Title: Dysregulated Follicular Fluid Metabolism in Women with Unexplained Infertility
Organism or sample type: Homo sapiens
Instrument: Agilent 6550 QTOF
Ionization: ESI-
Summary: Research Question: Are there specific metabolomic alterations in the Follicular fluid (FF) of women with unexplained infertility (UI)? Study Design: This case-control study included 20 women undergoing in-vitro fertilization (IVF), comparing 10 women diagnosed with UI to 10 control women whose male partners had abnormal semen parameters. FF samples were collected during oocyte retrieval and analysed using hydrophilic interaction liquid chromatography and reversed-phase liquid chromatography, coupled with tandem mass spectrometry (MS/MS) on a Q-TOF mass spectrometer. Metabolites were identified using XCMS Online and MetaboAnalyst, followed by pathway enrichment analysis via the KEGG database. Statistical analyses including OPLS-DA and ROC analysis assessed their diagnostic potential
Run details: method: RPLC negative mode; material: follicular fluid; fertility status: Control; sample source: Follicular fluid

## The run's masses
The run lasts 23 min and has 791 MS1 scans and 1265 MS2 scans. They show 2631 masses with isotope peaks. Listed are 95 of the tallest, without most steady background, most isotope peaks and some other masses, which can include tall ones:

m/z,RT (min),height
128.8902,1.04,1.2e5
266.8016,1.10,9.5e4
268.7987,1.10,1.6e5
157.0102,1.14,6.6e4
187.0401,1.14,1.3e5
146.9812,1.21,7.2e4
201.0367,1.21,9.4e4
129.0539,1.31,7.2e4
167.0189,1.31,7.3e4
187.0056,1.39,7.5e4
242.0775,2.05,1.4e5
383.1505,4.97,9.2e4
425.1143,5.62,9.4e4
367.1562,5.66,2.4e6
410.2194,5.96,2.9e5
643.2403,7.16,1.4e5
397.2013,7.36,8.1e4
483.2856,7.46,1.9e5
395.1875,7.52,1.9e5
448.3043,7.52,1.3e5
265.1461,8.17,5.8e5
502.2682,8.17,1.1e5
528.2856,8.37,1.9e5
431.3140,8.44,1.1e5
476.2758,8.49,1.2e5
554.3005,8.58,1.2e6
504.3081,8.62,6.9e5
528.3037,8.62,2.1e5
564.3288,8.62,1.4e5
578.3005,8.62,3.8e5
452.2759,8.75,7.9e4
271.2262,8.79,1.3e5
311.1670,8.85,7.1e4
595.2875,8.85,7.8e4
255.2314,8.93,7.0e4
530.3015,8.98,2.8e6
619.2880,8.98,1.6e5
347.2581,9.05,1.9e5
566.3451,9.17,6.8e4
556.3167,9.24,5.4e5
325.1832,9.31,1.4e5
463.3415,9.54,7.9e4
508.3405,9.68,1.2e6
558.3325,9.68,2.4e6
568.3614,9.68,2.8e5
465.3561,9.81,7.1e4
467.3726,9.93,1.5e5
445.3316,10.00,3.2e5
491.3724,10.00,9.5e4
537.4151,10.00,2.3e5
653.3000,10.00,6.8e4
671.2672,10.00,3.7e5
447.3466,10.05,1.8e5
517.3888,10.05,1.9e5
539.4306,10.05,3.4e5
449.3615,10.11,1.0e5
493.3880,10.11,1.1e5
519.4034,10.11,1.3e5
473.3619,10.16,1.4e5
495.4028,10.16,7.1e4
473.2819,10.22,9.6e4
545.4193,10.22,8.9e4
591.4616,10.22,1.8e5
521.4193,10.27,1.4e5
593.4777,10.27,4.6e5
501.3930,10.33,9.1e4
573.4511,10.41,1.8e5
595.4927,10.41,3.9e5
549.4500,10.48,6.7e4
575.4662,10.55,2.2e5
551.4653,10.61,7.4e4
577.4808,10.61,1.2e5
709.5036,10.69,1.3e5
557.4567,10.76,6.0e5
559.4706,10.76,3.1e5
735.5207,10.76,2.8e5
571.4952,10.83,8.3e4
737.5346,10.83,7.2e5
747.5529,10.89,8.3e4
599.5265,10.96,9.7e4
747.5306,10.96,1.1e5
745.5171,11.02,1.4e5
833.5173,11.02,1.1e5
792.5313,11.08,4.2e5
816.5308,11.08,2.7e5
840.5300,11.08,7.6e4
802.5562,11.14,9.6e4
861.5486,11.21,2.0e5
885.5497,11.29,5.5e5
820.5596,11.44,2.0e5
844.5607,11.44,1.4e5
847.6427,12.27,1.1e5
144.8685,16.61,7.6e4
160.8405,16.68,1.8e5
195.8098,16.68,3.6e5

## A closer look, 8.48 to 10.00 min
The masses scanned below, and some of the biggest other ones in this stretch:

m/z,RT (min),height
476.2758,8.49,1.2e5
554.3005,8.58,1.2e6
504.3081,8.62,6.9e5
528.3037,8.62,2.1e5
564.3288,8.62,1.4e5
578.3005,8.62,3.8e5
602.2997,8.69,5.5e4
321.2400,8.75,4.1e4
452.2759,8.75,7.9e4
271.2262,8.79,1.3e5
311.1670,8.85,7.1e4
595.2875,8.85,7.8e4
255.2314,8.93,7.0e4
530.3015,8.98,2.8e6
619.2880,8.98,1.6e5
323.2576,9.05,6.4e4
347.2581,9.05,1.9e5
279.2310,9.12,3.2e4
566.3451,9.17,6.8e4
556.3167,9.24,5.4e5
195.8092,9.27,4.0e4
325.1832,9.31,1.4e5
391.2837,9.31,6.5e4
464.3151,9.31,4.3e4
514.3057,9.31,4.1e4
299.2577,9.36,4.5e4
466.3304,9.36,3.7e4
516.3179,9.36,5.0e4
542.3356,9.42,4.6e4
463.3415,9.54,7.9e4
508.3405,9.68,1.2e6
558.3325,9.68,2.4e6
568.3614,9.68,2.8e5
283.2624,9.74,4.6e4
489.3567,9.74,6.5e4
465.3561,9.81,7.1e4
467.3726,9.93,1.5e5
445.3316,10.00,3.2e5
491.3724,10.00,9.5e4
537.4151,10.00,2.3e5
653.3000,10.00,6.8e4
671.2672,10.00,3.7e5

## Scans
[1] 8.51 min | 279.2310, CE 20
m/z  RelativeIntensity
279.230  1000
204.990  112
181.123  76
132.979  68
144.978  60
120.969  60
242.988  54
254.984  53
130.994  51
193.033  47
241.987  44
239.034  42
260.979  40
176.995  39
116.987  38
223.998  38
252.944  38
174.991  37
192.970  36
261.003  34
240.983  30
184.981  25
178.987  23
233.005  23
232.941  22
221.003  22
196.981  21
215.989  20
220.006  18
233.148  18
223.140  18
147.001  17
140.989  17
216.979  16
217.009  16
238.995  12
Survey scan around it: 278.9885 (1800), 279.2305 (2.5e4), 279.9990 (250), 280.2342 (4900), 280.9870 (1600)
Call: Ion formula probably C18H31O2-.

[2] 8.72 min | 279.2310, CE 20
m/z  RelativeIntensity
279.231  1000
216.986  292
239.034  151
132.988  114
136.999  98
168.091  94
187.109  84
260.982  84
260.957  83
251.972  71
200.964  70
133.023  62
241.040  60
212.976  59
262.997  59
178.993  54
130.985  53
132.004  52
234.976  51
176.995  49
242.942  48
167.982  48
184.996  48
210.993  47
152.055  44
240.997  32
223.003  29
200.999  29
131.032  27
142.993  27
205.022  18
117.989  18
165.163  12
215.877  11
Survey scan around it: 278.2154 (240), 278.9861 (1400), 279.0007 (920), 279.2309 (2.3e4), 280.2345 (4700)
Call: Ion formula probably C18H31O2-.

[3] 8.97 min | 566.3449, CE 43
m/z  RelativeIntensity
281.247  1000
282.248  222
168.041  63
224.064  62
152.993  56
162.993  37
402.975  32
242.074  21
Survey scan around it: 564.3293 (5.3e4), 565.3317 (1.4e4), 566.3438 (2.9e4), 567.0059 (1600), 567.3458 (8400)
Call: A weak lead: LPC 18:1, C26H52NO7P, [M+HCOO]-. Estimated probability 0.51.
Assigned peaks:
168.041 C4H11NO4P-
281.247 C18H33O2-

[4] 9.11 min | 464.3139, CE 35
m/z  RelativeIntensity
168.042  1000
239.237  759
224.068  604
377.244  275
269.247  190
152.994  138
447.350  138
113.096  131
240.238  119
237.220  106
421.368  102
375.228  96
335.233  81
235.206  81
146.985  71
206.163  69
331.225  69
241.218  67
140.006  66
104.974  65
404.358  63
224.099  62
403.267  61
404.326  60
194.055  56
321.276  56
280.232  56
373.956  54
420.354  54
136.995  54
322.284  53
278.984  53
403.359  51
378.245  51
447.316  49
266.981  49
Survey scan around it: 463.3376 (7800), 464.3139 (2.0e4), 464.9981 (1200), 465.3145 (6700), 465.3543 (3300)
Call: Candidate ion formulas, none certain: C23H47NO6P- 0.25.

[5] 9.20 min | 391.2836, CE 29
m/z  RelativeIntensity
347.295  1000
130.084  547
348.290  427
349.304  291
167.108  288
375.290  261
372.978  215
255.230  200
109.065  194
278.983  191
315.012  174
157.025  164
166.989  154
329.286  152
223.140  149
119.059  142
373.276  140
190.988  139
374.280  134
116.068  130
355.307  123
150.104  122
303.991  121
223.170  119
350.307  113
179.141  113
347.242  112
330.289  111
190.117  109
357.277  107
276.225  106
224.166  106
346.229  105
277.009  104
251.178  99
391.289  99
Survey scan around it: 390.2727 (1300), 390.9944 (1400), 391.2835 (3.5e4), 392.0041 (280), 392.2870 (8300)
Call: Ion formula probably C24H39O4-. Some main peaks are unassigned, so the spectrum may be mixed.

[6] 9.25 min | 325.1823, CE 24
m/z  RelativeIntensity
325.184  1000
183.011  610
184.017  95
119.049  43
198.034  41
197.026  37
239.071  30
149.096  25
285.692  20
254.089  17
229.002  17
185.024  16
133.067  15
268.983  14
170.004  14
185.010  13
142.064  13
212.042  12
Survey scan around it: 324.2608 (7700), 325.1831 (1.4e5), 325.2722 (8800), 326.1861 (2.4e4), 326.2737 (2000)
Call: Candidate ion formulas, none certain: C18H29O3S- 0.50. The first would be C18H30O3S as [M-H]-. Assuming C18H29O3S-: peaks explained: 239.071 C12H15O3S-, 197.026 C9H9O3S-, 183.011 C8H7O3S-, 149.096 C10H13O-, 119.049 C8H7O-.

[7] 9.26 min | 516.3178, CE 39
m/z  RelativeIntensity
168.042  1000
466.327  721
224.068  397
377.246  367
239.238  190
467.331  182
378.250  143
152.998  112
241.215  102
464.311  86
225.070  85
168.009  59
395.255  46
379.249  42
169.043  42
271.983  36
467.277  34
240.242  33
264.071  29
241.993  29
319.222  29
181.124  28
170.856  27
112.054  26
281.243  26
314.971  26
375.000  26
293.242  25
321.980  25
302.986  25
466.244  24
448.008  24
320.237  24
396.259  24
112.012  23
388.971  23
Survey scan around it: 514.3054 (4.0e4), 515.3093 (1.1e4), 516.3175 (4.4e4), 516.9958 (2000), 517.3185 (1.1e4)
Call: A weak lead: LPC O-16:0, C24H52NO6P, [M+Cl]-. Estimated probability 0.59.
Assigned peaks:
241.215 C15H29O2-
377.246 C23H36ClNO-•

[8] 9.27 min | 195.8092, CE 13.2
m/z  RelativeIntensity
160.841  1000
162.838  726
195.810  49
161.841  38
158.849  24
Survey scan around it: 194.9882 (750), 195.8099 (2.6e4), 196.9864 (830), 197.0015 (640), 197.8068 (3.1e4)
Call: Reads as inorganic or metal-containing ion. Estimated probability 0.80.

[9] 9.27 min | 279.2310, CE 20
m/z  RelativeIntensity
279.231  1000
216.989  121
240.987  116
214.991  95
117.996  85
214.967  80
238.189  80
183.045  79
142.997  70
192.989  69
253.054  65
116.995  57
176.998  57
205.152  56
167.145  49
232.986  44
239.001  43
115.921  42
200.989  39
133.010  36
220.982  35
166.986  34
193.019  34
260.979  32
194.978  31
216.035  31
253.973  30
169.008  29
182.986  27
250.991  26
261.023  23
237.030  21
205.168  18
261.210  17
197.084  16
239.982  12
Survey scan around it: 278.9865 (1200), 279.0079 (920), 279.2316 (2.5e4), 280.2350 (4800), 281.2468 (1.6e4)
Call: Ion formula probably C18H31O2-.

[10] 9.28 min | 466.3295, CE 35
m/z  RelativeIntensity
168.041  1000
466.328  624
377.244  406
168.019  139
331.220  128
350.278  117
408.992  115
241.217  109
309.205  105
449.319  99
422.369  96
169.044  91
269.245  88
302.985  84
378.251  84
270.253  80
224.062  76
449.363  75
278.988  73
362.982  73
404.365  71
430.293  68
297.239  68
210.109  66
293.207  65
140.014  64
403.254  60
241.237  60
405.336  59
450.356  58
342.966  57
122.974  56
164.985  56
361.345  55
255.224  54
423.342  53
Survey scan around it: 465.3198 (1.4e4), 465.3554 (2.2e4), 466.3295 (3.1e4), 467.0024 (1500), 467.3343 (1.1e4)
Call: Candidate ion formulas, none certain: C23H49NO6P- 0.14.

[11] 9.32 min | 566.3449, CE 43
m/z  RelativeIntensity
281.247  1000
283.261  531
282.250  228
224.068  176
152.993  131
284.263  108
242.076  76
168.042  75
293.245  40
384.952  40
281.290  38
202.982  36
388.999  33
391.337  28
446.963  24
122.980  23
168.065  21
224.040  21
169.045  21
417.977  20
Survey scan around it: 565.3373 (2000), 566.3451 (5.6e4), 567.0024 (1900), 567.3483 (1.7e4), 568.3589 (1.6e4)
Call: Ion formula probably C27H53NO9P-. Estimated probability 0.86. Likely class: Glycerophospholipids. A better scan would help confirm this.
Assigned peaks:
168.042 C4H11NO4P-
224.068 C7H15NO5P-
281.247 C18H33O2-
283.261 C18H35O2-
293.245 C19H33O2-

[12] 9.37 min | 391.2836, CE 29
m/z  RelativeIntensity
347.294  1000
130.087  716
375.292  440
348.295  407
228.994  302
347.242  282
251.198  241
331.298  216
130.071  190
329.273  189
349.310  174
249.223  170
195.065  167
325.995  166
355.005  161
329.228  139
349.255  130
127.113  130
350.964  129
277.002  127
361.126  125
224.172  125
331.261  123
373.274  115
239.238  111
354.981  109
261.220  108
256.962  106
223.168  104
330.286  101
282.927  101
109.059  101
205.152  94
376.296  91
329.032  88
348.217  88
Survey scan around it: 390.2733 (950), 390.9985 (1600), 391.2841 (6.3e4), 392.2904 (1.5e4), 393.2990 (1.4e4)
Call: Ion formula probably C24H39O4-. Some main peaks are unassigned, so the spectrum may be mixed.

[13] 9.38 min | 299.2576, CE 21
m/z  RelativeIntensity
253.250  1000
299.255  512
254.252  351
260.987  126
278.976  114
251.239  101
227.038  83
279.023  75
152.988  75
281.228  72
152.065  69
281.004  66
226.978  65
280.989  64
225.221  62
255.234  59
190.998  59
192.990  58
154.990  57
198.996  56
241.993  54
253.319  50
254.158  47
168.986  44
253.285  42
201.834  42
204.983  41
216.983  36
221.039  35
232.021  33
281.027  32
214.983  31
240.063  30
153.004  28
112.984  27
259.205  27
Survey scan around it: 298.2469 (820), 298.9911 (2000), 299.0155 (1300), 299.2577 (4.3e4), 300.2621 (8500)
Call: Ion formula probably C18H35O3-. Estimated probability 0.87.
Assigned peaks:
225.221 C15H29O-
253.250 C17H33O-
299.255 C18H35O3- precursor

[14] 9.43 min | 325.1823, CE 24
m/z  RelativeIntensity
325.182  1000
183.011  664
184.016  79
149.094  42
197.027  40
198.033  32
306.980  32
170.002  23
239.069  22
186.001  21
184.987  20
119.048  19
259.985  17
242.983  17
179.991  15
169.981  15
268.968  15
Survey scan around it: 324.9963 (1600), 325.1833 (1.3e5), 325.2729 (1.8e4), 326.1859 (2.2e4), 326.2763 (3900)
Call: C18H29O3S-; most likely C18H30O3S as [M-H]-. No structure assigned. Estimated probability 0.93. Likely class: Benzene and substituted derivatives. A better scan would help confirm this.
Assigned peaks:
183.011 C8H7O3S-
197.027 C9H9O3S-
325.182 C18H29O3S- precursor
Candidates for C18H30O3S [M-H]-, with the chance of each:
4-dodecan-6-ylbenzenesulfonic acid, CCCCCCC(CCCCC)c1ccc(S(=O)(=O)O)cc1 (0.21)
4-dodecan-3-ylbenzenesulfonic acid, CCCCCCCCCC(CC)c1ccc(S(=O)(=O)O)cc1 (0.12)
4-dodecan-5-ylbenzenesulfonic acid, CCCCCCCC(CCCC)c1ccc(S(=O)(=O)O)cc1 (0.10)
Dodecylbenzenesulfonic acid, CCCCCCCCCCCCc1ccc(S(=O)(=O)O)cc1 (0.04)
4-dodecan-4-ylbenzenesulfonic acid, CCCCCCCCC(CCC)c1ccc(S(=O)(=O)O)cc1 (0.03)
other (0.50)

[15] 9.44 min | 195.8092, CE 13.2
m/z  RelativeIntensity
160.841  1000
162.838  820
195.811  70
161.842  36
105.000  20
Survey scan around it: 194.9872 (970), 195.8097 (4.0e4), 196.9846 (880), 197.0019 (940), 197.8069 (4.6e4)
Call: Reads as inorganic or metal-containing ion. Estimated probability 0.80.

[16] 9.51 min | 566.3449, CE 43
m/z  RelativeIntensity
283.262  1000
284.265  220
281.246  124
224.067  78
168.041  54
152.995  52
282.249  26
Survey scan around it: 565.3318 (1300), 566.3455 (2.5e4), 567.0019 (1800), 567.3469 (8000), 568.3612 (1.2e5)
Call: Candidate ion formulas, none certain: C27H53NO9P- 0.40.

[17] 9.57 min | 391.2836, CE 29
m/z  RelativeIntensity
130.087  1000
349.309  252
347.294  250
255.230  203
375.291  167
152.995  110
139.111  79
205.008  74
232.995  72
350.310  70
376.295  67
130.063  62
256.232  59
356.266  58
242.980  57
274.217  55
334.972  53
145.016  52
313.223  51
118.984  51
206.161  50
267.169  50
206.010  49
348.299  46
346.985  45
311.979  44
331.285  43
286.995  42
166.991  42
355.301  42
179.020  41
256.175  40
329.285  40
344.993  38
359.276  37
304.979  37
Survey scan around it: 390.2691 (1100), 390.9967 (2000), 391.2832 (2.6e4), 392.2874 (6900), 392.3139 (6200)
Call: Ion formula probably C24H39O4-. Some main peaks are unassigned, so the spectrum may be mixed.

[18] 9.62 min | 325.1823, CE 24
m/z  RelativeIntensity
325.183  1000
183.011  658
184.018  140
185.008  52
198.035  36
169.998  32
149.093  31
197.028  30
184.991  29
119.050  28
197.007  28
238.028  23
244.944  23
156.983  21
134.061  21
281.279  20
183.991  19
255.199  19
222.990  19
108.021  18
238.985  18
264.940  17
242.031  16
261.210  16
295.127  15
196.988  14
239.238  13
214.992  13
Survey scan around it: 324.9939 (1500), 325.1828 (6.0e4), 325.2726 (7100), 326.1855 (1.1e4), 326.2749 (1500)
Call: C18H29O3S-; most likely C18H30O3S as [M-H]-. No structure assigned. Estimated probability 0.92. Likely class: Benzene and substituted derivatives. A better scan would help confirm this.
Assigned peaks:
119.050 C8H7O-
183.011 C8H7O3S-
184.018 C8H8O3S-•
325.183 C18H29O3S- precursor
Candidates for C18H30O3S [M-H]-, with the chance of each:
Dodecylbenzenesulfonic acid, CCCCCCCCCCCCc1ccc(S(=O)(=O)O)cc1 (0.21)
4-dodecan-3-ylbenzenesulfonic acid, CCCCCCCCCC(CC)c1ccc(S(=O)(=O)O)cc1 (0.06)
2-dodecylbenzenesulfonic acid, CCCCCCCCCCCCc1ccccc1S(=O)(=O)O (0.03)
other (0.70)

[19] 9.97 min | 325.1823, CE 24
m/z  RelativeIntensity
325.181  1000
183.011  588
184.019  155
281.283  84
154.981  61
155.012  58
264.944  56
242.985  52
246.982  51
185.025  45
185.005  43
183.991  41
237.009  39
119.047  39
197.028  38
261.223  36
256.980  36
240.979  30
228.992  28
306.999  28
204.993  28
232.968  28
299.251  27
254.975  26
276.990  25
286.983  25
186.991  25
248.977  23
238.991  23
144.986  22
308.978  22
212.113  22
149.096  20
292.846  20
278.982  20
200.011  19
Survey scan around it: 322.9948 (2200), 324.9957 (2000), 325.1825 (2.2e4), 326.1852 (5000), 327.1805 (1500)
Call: C18H29O3S-; most likely C18H30O3S as [M-H]-. No structure assigned. Estimated probability 0.97. Likely class: Benzene and substituted derivatives.
Assigned peaks:
183.011 C8H7O3S-
184.019 C8H8O3S-•
325.181 C18H29O3S- precursor
Candidates for C18H30O3S [M-H]-, with the chance of each:
Dodecylbenzenesulfonic acid, CCCCCCCCCCCCc1ccc(S(=O)(=O)O)cc1 (0.29)
4-dodecan-3-ylbenzenesulfonic acid, CCCCCCCCCC(CC)c1ccc(S(=O)(=O)O)cc1 (0.11)
2-dodecylbenzenesulfonic acid, CCCCCCCCCCCCc1ccccc1S(=O)(=O)O (0.06)
other (0.54)

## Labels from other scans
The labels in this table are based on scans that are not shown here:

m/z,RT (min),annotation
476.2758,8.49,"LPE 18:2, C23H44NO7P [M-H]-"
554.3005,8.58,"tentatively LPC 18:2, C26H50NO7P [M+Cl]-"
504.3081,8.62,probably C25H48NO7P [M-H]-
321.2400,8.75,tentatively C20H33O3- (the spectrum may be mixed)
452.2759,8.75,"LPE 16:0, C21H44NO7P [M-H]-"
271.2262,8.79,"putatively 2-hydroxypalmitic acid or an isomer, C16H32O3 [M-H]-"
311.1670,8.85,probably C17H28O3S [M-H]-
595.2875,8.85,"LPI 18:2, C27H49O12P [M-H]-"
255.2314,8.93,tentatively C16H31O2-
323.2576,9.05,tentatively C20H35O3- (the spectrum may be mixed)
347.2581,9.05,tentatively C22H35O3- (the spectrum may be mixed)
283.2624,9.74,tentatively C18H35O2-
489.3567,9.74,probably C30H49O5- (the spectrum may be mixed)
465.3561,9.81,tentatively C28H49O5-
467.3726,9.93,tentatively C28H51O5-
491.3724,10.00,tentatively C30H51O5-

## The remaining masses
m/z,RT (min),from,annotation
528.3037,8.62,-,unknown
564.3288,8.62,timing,probably [M+HCOO]- of the molecule that gives 554.3005 (tentatively LPC 18:2)
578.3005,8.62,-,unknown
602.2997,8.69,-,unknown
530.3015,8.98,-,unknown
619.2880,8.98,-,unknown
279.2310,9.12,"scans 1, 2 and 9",tentatively C18H31O2-
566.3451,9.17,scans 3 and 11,"tentatively LPC 18:1, C26H52NO7P [M+HCOO]-"
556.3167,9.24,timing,probably [M+Cl]- of the molecule that gives 566.3451 (tentatively LPC 18:1)
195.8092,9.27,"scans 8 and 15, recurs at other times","probably an inorganic or metal-containing ion (perhaps background, or a peak's tail)"
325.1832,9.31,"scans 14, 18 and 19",probably C18H30O3S [M-H]-
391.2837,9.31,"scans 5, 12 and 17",tentatively C24H39O4- (the spectrum may be mixed)
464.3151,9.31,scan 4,unknown
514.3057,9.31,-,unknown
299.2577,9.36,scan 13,tentatively C18H35O3-
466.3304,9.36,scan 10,unknown
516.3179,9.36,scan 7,"tentatively LPC O-16:0, C24H52NO6P [M+Cl]-"
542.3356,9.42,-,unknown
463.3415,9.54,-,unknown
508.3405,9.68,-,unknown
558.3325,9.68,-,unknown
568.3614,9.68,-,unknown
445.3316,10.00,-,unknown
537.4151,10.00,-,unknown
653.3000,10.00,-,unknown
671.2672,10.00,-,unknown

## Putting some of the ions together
- At 8.58 min, 2 masses probably come from one molecule, tentatively LPC 18:2 (C26H50NO7P): 554.3005 [M+Cl]- and 564.3288 [M+HCOO]-.
- At 9.17 min, 2 masses probably come from one molecule, tentatively LPC 18:1 (C26H52NO7P): 566.3451 [M+HCOO]- and 556.3167 [M+Cl]-.